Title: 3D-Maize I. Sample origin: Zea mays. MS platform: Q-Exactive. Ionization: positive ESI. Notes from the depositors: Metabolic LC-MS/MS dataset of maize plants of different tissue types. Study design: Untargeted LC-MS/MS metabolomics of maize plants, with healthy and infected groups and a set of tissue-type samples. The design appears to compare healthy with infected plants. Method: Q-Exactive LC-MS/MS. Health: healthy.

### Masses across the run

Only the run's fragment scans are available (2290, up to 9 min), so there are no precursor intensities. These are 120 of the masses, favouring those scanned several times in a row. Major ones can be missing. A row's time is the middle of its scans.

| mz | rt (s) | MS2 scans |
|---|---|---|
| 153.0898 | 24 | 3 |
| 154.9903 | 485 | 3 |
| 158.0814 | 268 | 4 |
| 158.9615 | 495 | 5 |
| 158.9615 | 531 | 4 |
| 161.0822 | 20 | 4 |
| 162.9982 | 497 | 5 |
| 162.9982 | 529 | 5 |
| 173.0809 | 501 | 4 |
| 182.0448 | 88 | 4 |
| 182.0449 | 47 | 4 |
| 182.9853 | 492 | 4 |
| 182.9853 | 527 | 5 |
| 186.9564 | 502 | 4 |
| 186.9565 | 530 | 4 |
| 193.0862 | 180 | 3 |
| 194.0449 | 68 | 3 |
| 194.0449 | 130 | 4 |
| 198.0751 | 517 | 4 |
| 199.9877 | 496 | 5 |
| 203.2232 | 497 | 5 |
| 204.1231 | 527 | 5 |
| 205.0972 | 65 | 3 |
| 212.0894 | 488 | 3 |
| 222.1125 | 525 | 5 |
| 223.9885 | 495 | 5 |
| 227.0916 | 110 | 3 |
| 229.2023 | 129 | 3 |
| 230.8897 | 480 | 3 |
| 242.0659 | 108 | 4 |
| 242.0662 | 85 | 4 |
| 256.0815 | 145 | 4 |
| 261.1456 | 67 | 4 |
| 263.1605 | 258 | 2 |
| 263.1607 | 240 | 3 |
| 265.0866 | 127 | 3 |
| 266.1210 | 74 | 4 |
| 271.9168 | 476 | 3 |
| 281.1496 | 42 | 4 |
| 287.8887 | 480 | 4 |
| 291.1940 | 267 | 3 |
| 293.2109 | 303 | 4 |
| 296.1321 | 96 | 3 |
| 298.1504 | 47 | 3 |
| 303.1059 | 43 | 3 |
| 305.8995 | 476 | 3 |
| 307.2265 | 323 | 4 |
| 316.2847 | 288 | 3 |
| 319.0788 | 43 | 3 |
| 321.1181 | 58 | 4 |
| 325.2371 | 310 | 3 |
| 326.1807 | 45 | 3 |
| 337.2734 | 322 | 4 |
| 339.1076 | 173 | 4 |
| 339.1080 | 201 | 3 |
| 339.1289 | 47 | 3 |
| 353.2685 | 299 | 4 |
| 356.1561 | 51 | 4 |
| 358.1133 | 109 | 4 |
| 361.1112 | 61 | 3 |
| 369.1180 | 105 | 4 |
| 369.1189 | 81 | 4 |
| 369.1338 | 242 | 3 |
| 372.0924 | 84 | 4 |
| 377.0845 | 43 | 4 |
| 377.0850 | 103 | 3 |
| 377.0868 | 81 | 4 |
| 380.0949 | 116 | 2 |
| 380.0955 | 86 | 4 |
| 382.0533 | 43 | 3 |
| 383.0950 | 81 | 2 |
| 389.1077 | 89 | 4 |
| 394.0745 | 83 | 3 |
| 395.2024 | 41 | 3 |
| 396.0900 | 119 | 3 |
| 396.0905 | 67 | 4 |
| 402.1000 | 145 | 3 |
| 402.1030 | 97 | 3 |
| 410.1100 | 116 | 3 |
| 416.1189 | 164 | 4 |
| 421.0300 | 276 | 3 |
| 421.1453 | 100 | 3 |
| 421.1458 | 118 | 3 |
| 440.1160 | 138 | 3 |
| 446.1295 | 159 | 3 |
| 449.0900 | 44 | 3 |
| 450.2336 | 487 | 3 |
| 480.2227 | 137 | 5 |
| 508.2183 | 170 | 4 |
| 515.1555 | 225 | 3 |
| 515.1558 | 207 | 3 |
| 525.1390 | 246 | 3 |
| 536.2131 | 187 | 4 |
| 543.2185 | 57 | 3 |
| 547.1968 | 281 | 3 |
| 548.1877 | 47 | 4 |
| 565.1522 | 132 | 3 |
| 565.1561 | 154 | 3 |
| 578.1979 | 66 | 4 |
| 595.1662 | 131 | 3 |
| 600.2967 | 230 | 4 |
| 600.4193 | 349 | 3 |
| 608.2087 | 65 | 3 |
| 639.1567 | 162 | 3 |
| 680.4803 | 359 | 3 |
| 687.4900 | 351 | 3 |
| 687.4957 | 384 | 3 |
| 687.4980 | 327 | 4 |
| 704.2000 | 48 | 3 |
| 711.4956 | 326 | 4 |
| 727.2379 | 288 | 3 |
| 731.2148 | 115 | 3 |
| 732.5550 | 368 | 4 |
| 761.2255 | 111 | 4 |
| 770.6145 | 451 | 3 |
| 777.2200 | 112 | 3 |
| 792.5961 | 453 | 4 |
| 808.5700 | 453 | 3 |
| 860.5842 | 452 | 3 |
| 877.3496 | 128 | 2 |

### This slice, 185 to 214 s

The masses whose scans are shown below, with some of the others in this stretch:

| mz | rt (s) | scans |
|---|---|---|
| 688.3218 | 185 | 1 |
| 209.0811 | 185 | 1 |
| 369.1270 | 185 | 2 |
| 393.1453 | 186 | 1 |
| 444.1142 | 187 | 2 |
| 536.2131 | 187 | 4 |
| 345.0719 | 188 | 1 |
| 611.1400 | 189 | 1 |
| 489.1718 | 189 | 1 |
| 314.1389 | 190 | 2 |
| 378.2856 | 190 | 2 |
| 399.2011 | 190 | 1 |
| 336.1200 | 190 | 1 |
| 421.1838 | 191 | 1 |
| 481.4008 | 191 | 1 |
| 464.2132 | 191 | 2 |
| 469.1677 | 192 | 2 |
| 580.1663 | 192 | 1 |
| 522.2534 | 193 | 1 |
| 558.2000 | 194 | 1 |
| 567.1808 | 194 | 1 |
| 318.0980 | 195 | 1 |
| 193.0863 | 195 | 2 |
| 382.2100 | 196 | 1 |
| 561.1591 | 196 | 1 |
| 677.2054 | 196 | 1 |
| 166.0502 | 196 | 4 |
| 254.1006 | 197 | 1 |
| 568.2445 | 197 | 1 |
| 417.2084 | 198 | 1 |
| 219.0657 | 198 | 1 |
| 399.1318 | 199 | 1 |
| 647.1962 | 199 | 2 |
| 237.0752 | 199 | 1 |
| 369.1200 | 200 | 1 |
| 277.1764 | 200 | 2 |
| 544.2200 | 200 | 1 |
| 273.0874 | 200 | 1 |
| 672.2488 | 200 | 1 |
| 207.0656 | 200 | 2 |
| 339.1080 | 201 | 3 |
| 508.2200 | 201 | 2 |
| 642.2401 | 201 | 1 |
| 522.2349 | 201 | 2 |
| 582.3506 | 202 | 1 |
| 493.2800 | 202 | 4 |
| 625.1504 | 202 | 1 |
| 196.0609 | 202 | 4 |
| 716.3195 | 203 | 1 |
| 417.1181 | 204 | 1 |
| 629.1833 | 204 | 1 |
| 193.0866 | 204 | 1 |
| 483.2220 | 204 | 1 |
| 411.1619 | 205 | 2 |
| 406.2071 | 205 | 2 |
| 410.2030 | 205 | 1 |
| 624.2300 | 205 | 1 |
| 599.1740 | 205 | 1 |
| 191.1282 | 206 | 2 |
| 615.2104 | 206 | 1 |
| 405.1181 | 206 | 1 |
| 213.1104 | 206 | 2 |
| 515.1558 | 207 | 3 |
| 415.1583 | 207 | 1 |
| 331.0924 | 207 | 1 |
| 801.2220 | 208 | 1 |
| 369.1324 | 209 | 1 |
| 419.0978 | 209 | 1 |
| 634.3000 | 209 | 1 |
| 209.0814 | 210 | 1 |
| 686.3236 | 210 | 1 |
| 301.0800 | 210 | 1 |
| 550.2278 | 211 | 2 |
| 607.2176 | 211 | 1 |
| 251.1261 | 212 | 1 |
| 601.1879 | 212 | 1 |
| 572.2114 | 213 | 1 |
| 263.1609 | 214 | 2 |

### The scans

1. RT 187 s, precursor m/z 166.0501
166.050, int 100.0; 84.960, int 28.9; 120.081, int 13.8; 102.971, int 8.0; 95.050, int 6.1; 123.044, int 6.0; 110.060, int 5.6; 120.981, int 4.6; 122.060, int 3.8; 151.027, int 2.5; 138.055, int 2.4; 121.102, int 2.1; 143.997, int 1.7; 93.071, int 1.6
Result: Composition C8H8NO3+; not identified further. This scan alone may not settle the call.

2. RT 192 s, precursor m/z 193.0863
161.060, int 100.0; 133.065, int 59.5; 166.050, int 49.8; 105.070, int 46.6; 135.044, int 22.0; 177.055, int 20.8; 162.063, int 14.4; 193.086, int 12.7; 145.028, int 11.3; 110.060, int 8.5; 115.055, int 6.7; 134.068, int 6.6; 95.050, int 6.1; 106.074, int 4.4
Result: Likely Sinapyl alcohol, COc1cc(C=CCO)cc(OC)c1O or a close isomer (C11H14O4, [M+H-H2O]+).
Ranked candidates for C11H14O4 [M+H-H2O]+: Sinapyl alcohol, COc1cc(C=CCO)cc(OC)c1O: 18%; something else: 82%
Assigned peaks: 193.086 = precursor; 177.055 = C10H9O3+ loss of CH4; 161.060 = C10H9O2+ loss of CH4O; 145.028 = C9H5O2+; 135.044 = C8H7O2+ loss of C3H6O; 133.065 = C9H9O+ loss of C2H4O2; 115.055 = C9H7+ loss of C2H6O3; 105.070 = C8H9+ loss of C3H4O3; 95.050 = C6H7O+ loss of C5H6O2

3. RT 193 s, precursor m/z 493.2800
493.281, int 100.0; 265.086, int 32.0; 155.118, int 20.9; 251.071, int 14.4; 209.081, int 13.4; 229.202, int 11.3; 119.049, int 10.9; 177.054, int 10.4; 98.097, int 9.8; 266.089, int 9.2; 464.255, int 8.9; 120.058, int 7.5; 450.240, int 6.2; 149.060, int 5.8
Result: Tentatively O=C1C2c3cc(ccc3OC2c2ccc(O)cc2)C2CC(O)=NCCCN1CCCCNCCCN2 or a related isomer (C28H36N4O4, [M+H]+). Likely class: 2-arylbenzofuran flavonoids.
Ranked candidates for C28H36N4O4 [M+H]+: O=C1C2c3cc(ccc3OC2c2ccc(O)cc2)C2CC(O)=NCCCN1CCCCNCCCN2: 37%; O=C1CC2NCCCCNCCCN(CCCN1)C(=O)C1c3cc2ccc3OC1c1ccc(O)cc1: 8%; O=C1CC2NCCCNCCCCN(CCCN1)C(=O)C=Cc1ccc(O)c(c1)Oc1ccc2cc1: 8%; O=C1CC2NCCCNCCCCN(CCCN1)C(=O)C1c3c(cccc32)OC1c1ccc(O)cc1: 6%; something else: 41%
Assigned peaks: 493.281 = precursor; 464.255 = C27H34N3O4+ loss of CH3N; 450.240 = C26H32N3O4+ loss of C2H5N; 265.086 = C17H13O3+; 251.071 = C16H11O3+; 229.202 = C11H25N4O+; 209.081 = C11H13O4+; 177.054 = C10H9O3+; 155.118 = C8H15N2O+; 149.060 = C9H9O2+; 120.058 = C8H8O+•; 119.049 = C8H7O+; 98.097 = C6H12N+

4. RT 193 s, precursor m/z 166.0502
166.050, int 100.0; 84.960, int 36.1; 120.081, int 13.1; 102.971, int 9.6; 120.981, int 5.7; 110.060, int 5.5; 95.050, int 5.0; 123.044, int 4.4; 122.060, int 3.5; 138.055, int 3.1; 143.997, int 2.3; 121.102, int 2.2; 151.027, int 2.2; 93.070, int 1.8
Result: Composition C8H8NO3+; not identified further. This scan alone may not settle the call.

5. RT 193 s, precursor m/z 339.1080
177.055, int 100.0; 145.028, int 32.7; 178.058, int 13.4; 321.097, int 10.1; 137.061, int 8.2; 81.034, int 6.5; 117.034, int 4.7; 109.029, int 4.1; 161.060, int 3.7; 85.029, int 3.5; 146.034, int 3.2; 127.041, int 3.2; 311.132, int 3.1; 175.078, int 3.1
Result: Tentatively HY-N2723, COc1cc(C=CC(=O)OCC2OC(O)C(O)C(O)C2O)ccc1O or a related isomer (C16H20O9, [M+H-H2O]+).
Ranked candidates for C16H20O9 [M+H-H2O]+: HY-N2723, COc1cc(C=CC(=O)OCC2OC(O)C(O)C(O)C2O)ccc1O: 19%; Feruloyl Hexoside, COc1cc(C=CC(=O)OC2OC(CO)C(O)C(O)C2O)ccc1O: 14%; something else: 67%
Assigned peaks: 321.097 = C16H17O7+ loss of H2O; 177.055 = C10H9O3+; 145.028 = C9H5O2+; 117.034 = C8H5O+; 109.029 = C6H5O2+; 81.034 = C5H5O+

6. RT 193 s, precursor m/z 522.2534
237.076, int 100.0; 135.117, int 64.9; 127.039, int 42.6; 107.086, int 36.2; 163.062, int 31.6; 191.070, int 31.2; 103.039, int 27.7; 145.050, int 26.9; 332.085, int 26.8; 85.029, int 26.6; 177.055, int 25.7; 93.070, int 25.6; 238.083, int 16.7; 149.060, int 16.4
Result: Low-mass fragments fit 135.117 C10H15+, 127.039 C6H7O3+, 107.086 C8H11+, 103.039 C4H7O3+, 93.070 C7H9+, 85.029 C4H5O2+.

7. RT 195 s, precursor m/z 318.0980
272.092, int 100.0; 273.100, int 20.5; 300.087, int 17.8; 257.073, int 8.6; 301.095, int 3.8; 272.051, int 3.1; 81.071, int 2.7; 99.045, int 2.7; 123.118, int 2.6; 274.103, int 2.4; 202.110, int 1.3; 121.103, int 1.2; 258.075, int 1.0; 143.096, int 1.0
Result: Likely formula C16H15NO6 ([M+H]+, ion C16H16NO6+).
Assigned peaks: 300.087 = C16H14NO5+ loss of H2O; 273.100 = C15H15NO4+•; 272.092 = C15H14NO4+ loss of CH2O2

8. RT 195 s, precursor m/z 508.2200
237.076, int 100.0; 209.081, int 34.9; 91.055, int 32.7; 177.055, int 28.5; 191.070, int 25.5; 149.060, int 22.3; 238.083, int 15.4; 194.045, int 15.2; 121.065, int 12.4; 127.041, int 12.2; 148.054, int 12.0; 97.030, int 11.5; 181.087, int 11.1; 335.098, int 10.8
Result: Likely formula C25H30O10 ([M+NH4]+, ion C25H34NO10+).
Assigned peaks: 335.098 = C13H19O10+; 237.076 = C12H13O5+; 209.081 = C11H13O4+; 194.045 = C9H8NO4+; 191.070 = C11H11O3+; 181.087 = C10H13O3+; 177.055 = C10H9O3+; 149.060 = C9H9O2+; 121.065 = C8H9O+; 91.055 = C7H7+

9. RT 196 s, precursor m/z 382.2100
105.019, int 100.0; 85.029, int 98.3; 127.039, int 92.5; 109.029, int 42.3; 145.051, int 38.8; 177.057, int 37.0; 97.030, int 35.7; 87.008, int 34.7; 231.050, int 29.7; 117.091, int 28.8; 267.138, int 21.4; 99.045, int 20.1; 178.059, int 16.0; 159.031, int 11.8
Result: Low-mass fragments fit 145.051 C7H5N4+, 127.039 C6H7O3+, 117.091 C6H13O2+, 109.029 C6H5O2+, 105.019 C3H5O4+, 99.045 C5H7O2+, 87.008 C3H3O3+, 85.029 C4H5O2+.

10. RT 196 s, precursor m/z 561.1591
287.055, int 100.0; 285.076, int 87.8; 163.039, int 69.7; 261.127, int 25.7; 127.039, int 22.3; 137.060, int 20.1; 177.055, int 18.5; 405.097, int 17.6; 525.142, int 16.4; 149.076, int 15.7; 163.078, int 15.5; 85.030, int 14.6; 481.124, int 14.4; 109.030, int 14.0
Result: Likely formula C27H28O13 ([M+H]+, ion C27H29O13+).
Assigned peaks: 525.142 = C27H25O11+ loss of 2 H2O; 287.055 = C15H11O6+; 285.076 = C16H13O5+; 177.055 = C10H9O3+; 163.039 = C9H7O3+; 137.060 = C8H9O2+; 127.039 = C6H7O3+

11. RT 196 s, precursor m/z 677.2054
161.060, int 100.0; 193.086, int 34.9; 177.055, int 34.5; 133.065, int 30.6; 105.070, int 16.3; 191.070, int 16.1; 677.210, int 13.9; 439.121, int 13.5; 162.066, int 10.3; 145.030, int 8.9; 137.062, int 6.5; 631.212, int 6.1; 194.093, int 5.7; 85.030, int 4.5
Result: Best ion formula, uncertain: C30H38NaO16+. Another ion of the same compound would help confirm this.
Assigned peaks: 677.210 = precursor; 439.121 = C18H24NaO11+; 193.086 = C11H13O3+; 191.070 = C11H11O3+; 177.055 = C10H9O3+; 161.060 = C10H9O2+; 133.065 = C9H9O+; 105.070 = C8H9+

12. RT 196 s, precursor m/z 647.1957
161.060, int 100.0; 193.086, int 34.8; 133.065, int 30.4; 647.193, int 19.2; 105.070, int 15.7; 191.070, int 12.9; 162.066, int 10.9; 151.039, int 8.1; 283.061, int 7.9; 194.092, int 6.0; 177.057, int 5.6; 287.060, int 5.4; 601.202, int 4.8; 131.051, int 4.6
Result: Best ion formula, uncertain: C29H36NaO15+. Another ion of the same compound would help confirm this.
Assigned peaks: 647.193 = precursor; 283.061 = C16H11O5+; 193.086 = C11H13O3+; 191.070 = C11H11O3+; 161.060 = C10H9O2+; 151.039 = C8H7O3+; 133.065 = C9H9O+; 105.070 = C8H9+

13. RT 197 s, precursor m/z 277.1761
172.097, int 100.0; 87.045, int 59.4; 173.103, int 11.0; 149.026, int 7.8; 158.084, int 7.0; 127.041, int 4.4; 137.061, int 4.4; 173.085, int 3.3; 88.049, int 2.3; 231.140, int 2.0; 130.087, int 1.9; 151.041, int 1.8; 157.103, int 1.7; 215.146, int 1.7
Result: Best ion formula, uncertain: C12H25N2O5+.
Assigned peaks: 172.097 = C8H14NO3+; 87.045 = C4H7O2+

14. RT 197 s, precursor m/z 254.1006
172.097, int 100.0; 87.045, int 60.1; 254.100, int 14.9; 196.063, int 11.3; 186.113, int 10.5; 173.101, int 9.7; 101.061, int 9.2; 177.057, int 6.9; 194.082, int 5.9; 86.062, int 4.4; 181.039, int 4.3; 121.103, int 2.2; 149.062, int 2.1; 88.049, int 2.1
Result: Likely formula C10H17NO5 ([M+Na]+, ion C10H17NNaO5+). Likely class: Carboxylic acids and derivatives. Another ion of the same compound would help confirm this.
Assigned peaks: 254.100 = precursor; 194.082 = C10H12NO3+; 186.113 = C9H16NO3+ loss of CHNaO2; 172.097 = C8H14NO3+ loss of C2H3NaO2; 87.045 = C4H7O2+

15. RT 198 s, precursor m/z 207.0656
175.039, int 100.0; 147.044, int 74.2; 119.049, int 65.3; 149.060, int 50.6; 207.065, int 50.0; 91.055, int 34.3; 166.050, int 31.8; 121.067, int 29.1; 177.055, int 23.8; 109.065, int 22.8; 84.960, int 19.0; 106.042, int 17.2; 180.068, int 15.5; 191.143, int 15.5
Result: Composition C11H11O4+; not identified further.
Assigned peaks: 207.065 = precursor; 177.055 = C10H9O3+ loss of CH2O; 175.039 = C10H7O3+ loss of CH4O; 149.060 = C9H9O2+ loss of C2H2O2; 147.044 = C9H7O2+ loss of C2H4O2; 119.049 = C8H7O+ loss of C3H4O3; 109.065 = C7H9O+ loss of C4H2O3; 106.042 = C7H6O+•; 91.055 = C7H7+

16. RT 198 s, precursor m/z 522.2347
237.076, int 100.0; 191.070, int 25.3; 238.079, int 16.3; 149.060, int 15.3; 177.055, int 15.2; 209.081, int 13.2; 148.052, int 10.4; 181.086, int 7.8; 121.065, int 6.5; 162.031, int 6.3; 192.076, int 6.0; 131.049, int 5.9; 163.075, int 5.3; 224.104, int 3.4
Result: Likely formula C26H32O10 ([M+NH4]+, ion C26H36NO10+). This scan alone may not settle the call.
Assigned peaks: 237.076 = C12H13O5+; 209.081 = C11H13O4+; 191.070 = C11H11O3+; 181.086 = C10H13O3+; 177.055 = C10H9O3+; 163.075 = C10H11O2+; 149.060 = C9H9O2+; 148.052 = C9H8O2+•; 131.049 = C9H7O+; 121.065 = C8H9O+

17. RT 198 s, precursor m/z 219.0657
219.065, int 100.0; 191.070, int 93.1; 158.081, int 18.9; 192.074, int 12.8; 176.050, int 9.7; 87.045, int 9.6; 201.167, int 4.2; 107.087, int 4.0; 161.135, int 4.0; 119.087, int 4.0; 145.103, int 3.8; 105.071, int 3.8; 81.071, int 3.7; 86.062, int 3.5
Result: Best ion formula, uncertain: C12H11O4+. The call may need more than this one scan.
Ranked candidates for C12H10O4 [M+H]+: 4-hydroxy-7-methoxy-3-methylnaphthalene-1,2-dione, COc1ccc2c(c1)C(=O)C(=O)C(C)=C2O: 6%; 5-hydroxy-2-methoxy-7-methylnaphthalene-1,4-dione, COC1=CC(=O)c2c(O)cc(C)cc2C1=O: 4%; 8-Hydroxy-2-methoxy-6-methyl-1,4-naphthoquinone, COC1=CC(=O)c2cc(C)cc(O)c2C1=O: 3%; something else: 87%
Assigned peaks: 219.065 = precursor; 191.070 = C11H11O3+ loss of CO; 87.045 = C4H7O2+

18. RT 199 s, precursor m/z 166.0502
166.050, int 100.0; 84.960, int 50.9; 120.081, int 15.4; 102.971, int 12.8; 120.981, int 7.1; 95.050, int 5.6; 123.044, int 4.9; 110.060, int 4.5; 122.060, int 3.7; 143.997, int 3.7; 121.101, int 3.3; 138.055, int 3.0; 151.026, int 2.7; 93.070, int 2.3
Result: Likely calcium adduct ion: CaC2H12N3O3+.

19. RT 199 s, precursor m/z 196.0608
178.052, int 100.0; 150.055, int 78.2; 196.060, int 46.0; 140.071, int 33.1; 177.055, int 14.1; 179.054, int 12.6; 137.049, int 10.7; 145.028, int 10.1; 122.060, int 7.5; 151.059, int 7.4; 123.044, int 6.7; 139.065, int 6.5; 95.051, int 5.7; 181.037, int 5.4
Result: Composition C9H10NO4+; not identified further. Another ion of the same compound would help confirm this.

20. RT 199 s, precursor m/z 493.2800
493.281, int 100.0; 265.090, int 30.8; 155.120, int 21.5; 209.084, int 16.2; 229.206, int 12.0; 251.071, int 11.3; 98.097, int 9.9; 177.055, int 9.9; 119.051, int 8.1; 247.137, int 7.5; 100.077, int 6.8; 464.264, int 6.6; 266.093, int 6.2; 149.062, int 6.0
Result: Best ion formula, uncertain: C28H37N4O4+. This scan alone may not settle the call.

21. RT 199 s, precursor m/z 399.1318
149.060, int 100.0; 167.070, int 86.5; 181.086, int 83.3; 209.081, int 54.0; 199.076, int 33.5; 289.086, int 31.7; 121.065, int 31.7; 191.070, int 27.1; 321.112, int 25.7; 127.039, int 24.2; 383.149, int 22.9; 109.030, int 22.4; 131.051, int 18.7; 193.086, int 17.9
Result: Low-mass fragments fit 127.039 C6H7O3+, 121.065 C8H9O+.

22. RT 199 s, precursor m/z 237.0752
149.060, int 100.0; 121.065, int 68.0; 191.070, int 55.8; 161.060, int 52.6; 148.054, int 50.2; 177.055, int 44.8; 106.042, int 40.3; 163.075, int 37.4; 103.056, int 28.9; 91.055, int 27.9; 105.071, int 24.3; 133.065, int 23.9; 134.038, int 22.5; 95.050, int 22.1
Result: Best ion formula, uncertain: C12H13O5+.
Assigned peaks: 191.070 = C11H11O3+ loss of CH2O2; 177.055 = C10H9O3+ loss of C2H4O2; 163.075 = C10H11O2+ loss of C2H2O3; 161.060 = C10H9O2+ loss of C2H4O3; 149.060 = C9H9O2+ loss of C3H4O3; 133.065 = C9H9O+; 121.065 = C8H9O+; 106.042 = C7H6O+•; 95.050 = C6H7O+; 91.055 = C7H7+

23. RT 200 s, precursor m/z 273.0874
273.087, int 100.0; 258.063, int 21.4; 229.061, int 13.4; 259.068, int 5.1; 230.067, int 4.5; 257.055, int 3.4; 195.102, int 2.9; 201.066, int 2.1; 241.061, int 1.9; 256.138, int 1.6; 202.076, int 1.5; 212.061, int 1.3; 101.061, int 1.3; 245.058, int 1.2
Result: Likely formula C14H12N2O4 ([M+H]+, ion C14H13N2O4+).
Assigned peaks: 273.087 = precursor; 258.063 = C13H10N2O4+•; 241.061 = C13H9N2O3+ loss of CH4O; 229.061 = C12H9N2O3+ loss of C2H4O; 201.066 = C11H9N2O2+ loss of C3H4O2

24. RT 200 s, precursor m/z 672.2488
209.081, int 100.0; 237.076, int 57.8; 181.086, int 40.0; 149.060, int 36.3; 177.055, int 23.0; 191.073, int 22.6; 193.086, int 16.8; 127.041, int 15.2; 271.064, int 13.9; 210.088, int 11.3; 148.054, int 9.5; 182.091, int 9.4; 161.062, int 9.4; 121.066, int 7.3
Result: Composition C30H42NO16+; not identified further.
Assigned peaks: 237.076 = C12H13O5+; 209.081 = C11H13O4+; 193.086 = C11H13O3+; 191.073 = C14H9N+•; 181.086 = C10H13O3+; 177.055 = C10H9O3+; 149.060 = C9H9O2+; 121.066 = C8H9O+

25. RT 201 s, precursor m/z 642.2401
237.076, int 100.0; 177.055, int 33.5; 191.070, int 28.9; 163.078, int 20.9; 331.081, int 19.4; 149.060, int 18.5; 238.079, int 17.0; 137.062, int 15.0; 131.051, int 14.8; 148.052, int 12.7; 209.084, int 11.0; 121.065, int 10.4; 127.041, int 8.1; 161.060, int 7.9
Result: Best ion formula, uncertain: C29H40NO15+.
Assigned peaks: 331.081 = C17H15O7+; 237.076 = C12H13O5+; 209.084 = C14H11NO+•; 191.070 = C11H11O3+; 177.055 = C10H9O3+; 161.060 = C10H9O2+; 149.060 = C9H9O2+; 148.052 = C9H8O2+•; 121.065 = C8H9O+

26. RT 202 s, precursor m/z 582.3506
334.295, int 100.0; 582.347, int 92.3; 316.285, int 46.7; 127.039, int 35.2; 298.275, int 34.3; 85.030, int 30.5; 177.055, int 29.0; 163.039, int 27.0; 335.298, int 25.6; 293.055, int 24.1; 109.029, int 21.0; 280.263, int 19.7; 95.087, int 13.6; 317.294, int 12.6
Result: Low-mass fragments fit 127.039 C6H7O3+, 109.029 C6H5O2+.

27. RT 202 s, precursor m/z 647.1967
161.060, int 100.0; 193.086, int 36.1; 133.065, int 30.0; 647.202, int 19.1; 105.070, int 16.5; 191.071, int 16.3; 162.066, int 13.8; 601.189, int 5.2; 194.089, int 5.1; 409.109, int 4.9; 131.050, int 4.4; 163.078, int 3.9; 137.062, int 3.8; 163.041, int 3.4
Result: Best ion formula, uncertain: C29H36NaO15+. Another ion of the same compound would help confirm this.
Assigned peaks: 647.202 = precursor; 601.189 = C28H34NaO13+ loss of CH2O2; 193.086 = C11H13O3+; 191.071 = C11H11O3+; 161.060 = C10H9O2+; 133.065 = C9H9O+; 131.050 = C9H7O+; 105.070 = C8H9+

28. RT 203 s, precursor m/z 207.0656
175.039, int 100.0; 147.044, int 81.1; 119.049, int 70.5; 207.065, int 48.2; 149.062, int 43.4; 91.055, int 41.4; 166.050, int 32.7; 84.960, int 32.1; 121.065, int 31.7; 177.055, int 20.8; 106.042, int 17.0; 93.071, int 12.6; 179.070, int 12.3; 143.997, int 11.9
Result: [M+H-H2O]+ of C11H12O5, probably Sinapic acid, COc1cc(C=CC(=O)O)cc(OC)c1O. Likely class: Cinnamic acids and derivatives.
Ranked candidates for C11H12O5 [M+H-H2O]+: Sinapic acid, COc1cc(C=CC(=O)O)cc(OC)c1O: 78%; something else: 22%
Assigned peaks: 207.065 = precursor; 179.070 = C10H11O3+ loss of CO; 177.055 = C10H9O3+ feruloyl acylium; 175.039 = C10H7O3+ loss of CH4O; 147.044 = C9H7O2+ coumaroyl acylium; 121.065 = C8H9O+ loss of C3H2O3; 119.049 = C8H7O+ loss of C3H4O3; 106.042 = C7H6O+•; 93.071 = C7H9+; 91.055 = C7H7+ benzyl/tropylium

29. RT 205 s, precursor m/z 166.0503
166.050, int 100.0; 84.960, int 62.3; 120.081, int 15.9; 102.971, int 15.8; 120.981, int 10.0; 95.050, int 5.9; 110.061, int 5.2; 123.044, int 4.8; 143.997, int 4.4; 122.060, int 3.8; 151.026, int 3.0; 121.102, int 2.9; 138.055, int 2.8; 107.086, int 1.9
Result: Likely calcium adduct ion: CaC2H12N3O3+.

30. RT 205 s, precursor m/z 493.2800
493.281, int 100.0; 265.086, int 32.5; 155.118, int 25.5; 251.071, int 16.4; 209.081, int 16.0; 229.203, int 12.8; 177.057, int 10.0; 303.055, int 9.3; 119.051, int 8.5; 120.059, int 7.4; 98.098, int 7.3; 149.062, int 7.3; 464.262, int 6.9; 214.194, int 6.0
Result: Best ion formula, uncertain: C27H41O8+. Possibly formed in the source.

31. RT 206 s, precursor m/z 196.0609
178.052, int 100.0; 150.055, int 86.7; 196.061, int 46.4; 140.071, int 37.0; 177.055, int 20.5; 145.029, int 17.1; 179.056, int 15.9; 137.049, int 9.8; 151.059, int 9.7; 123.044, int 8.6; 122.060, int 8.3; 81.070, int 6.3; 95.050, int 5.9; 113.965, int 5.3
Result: Best ion formula, uncertain: C9H10NO4+. Another ion of the same compound would help confirm this.

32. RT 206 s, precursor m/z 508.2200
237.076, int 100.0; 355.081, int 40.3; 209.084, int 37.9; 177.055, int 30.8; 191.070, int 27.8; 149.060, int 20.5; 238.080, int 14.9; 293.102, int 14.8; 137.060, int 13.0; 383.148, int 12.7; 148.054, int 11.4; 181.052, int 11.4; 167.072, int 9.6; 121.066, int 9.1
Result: Best ion formula, uncertain: C25H34NO10+.
Assigned peaks: 293.102 = C15H17O6+; 237.076 = C12H13O5+; 209.084 = C14H11NO+•; 191.070 = C11H11O3+; 181.052 = C12H7NO+•; 177.055 = C10H9O3+; 149.060 = C9H9O2+; 137.060 = C8H9O2+

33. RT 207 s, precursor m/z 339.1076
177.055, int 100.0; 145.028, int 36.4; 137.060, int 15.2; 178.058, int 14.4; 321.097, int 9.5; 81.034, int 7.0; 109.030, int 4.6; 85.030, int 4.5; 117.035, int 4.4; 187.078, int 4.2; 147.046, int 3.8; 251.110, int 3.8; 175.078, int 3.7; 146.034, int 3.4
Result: Best ion formula, uncertain: C16H19O8+. The call may need more than this one scan.
Assigned peaks: 321.097 = C16H17O7+ loss of H2O; 177.055 = C10H9O3+; 145.028 = C9H5O2+; 137.060 = C8H9O2+; 81.034 = C5H5O+

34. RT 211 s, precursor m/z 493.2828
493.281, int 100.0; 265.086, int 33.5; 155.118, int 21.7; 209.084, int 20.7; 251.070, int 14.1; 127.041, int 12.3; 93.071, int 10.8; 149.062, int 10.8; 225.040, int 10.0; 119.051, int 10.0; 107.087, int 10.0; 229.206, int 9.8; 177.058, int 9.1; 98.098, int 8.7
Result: Low-mass fragments fit 155.118 C8H15N2O+.

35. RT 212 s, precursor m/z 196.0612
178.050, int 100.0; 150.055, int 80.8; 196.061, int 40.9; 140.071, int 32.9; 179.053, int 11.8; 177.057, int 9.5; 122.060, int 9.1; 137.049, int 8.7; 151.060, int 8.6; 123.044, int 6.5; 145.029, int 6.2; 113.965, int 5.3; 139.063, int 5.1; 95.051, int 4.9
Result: Tentatively 2-Hydroxy-7-methoxy-2H-1,4-benzoxazin-3(4H)-one, COc1ccc2c(c1)OC(O)C(=O)N2 (C9H9NO4, [M+H]+).
Ranked candidates for C9H9NO4 [M+H]+: 2-Hydroxy-7-methoxy-2H-1,4-benzoxazin-3(4H)-one, COc1ccc2c(c1)OC(O)C(=O)N2: 53%; something else: 47%
Assigned peaks: 196.061 = precursor; 178.050 = C9H8NO3+ loss of H2O; 150.055 = C8H8NO2+ loss of CH2O2; 140.071 = C7H10NO2+ loss of C2O2; 123.044 = C7H7O2+ loss of C2H3NO2; 122.060 = C7H8NO+ loss of C2H2O3

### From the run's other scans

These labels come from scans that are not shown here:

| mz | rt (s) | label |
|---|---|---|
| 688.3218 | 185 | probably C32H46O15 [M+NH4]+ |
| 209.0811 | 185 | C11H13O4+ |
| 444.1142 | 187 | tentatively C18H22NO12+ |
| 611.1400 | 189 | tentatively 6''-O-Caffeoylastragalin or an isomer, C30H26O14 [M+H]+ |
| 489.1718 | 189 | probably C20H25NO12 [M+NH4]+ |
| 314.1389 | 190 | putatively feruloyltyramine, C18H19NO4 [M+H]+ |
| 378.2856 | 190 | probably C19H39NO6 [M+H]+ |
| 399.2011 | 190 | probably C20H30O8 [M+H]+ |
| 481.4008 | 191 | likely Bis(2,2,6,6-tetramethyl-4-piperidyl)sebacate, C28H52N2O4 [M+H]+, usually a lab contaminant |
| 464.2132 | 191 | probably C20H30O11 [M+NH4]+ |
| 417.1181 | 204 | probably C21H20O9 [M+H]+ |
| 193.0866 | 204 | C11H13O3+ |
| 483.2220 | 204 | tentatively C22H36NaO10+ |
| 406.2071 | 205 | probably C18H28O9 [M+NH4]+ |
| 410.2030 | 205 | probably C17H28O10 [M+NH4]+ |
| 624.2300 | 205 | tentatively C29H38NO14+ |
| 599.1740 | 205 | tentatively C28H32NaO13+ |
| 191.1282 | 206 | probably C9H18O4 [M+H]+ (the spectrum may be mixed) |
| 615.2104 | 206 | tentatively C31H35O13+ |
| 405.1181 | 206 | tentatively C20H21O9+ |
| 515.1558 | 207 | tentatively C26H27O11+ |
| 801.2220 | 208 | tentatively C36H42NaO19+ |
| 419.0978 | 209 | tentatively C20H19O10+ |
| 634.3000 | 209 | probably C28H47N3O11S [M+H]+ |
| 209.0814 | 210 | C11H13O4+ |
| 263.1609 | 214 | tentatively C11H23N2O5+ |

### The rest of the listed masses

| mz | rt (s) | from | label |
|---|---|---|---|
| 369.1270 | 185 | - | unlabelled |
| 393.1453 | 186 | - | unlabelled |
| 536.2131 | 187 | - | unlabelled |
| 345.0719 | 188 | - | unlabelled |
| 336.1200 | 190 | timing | probably [M+Na]+ of the molecule that gives 314.1389 (putatively feruloyltyramine) |
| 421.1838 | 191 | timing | probably [M+Na]+ of the molecule that gives 399.2011 (C20H30O8) |
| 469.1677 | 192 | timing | probably [M+Na]+ of the molecule that gives 464.2132 (C20H30O11) |
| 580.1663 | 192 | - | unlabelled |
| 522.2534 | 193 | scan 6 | unlabelled |
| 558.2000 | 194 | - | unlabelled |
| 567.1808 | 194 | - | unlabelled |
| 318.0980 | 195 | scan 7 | probably C16H15NO6 [M+H]+ |
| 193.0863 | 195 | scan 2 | likely Sinapyl alcohol or an isomer, C11H14O4 [M+H-H2O]+ |
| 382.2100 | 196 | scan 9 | unlabelled |
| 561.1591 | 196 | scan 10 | probably C27H28O13 [M+H]+ |
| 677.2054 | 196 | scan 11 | tentatively C30H38NaO16+ |
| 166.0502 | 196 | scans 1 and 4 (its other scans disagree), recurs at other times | probably C8H8NO3+ (perhaps background, or a peak's tail) |
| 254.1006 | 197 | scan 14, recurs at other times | probably C10H17NO5 [M+Na]+ (perhaps background, or a peak's tail) |
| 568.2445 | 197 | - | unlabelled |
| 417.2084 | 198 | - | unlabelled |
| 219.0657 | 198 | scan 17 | tentatively C12H11O4+ |
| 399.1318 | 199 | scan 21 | unlabelled |
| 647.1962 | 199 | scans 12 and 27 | tentatively C29H36NaO15+ |
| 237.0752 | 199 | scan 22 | tentatively C12H13O5+ |
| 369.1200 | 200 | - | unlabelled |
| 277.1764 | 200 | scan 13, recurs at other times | tentatively C12H25N2O5+ (perhaps background, or a peak's tail) |
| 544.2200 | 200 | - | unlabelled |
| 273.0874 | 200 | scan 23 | probably C14H12N2O4 [M+H]+ |
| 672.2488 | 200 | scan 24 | C30H42NO16+ |
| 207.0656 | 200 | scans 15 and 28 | likely Sinapic acid, C11H12O5 [M+H-H2O]+ |
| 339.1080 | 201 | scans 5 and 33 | tentatively HY-N2723 or an isomer, C16H20O9 [M+H-H2O]+ |
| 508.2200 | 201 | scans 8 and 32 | probably C25H30O10 [M+NH4]+ |
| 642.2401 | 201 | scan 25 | tentatively C29H40NO15+ |
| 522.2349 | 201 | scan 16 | probably C26H32O10 [M+NH4]+ |
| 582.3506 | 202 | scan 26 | unlabelled |
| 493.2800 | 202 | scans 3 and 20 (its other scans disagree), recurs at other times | tentatively O=C1C2c3cc(ccc3OC2c2ccc(O)cc2)C2CC(O)=NCCCN1CCCCNCCCN2 or an isomer, C28H36N4O4 [M+H]+ (perhaps background, or a peak's tail) |
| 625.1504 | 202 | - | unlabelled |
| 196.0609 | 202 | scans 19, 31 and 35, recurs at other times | tentatively 2-Hydroxy-7-methoxy-2H-1,4-benzoxazin-3(4H)-one, C9H9NO4 [M+H]+ (perhaps background, or a peak's tail) |
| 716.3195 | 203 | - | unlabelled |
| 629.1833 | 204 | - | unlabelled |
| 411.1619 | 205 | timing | probably [M+Na]+ of the molecule that gives 406.2071 (C18H28O9) |
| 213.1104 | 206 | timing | probably [M+Na]+ of the molecule that gives 191.1282 (C9H18O4) |
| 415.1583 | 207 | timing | probably [M+Na]+ of the molecule that gives 410.2030 (C17H28O10) |
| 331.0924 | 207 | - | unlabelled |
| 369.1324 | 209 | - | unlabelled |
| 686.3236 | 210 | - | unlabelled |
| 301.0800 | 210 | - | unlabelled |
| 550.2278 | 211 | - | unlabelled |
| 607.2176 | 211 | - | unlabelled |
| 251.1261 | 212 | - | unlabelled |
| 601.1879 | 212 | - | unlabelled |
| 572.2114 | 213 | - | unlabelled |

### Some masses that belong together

- At 190 s, 2 masses probably come from one molecule, putatively feruloyltyramine (C18H19NO4): 314.1389 [M+H]+ and 336.1200 [M+Na]+.
- At 190 s, 2 masses probably come from one molecule, C20H30O8: 399.2011 [M+H]+ and 421.1838 [M+Na]+.
- At 191 s, 2 masses probably come from one molecule, C20H30O11: 464.2132 [M+NH4]+ and 469.1677 [M+Na]+.
- At 205 s, 2 masses probably come from one molecule, C18H28O9: 406.2071 [M+NH4]+ and 411.1619 [M+Na]+.
- At 205 s, 2 masses probably come from one molecule, C17H28O10: 410.2030 [M+NH4]+ and 415.1583 [M+Na]+.
- At 206 s, 2 masses probably come from one molecule, C9H18O4: 191.1282 [M+H]+ and 213.1104 [M+Na]+.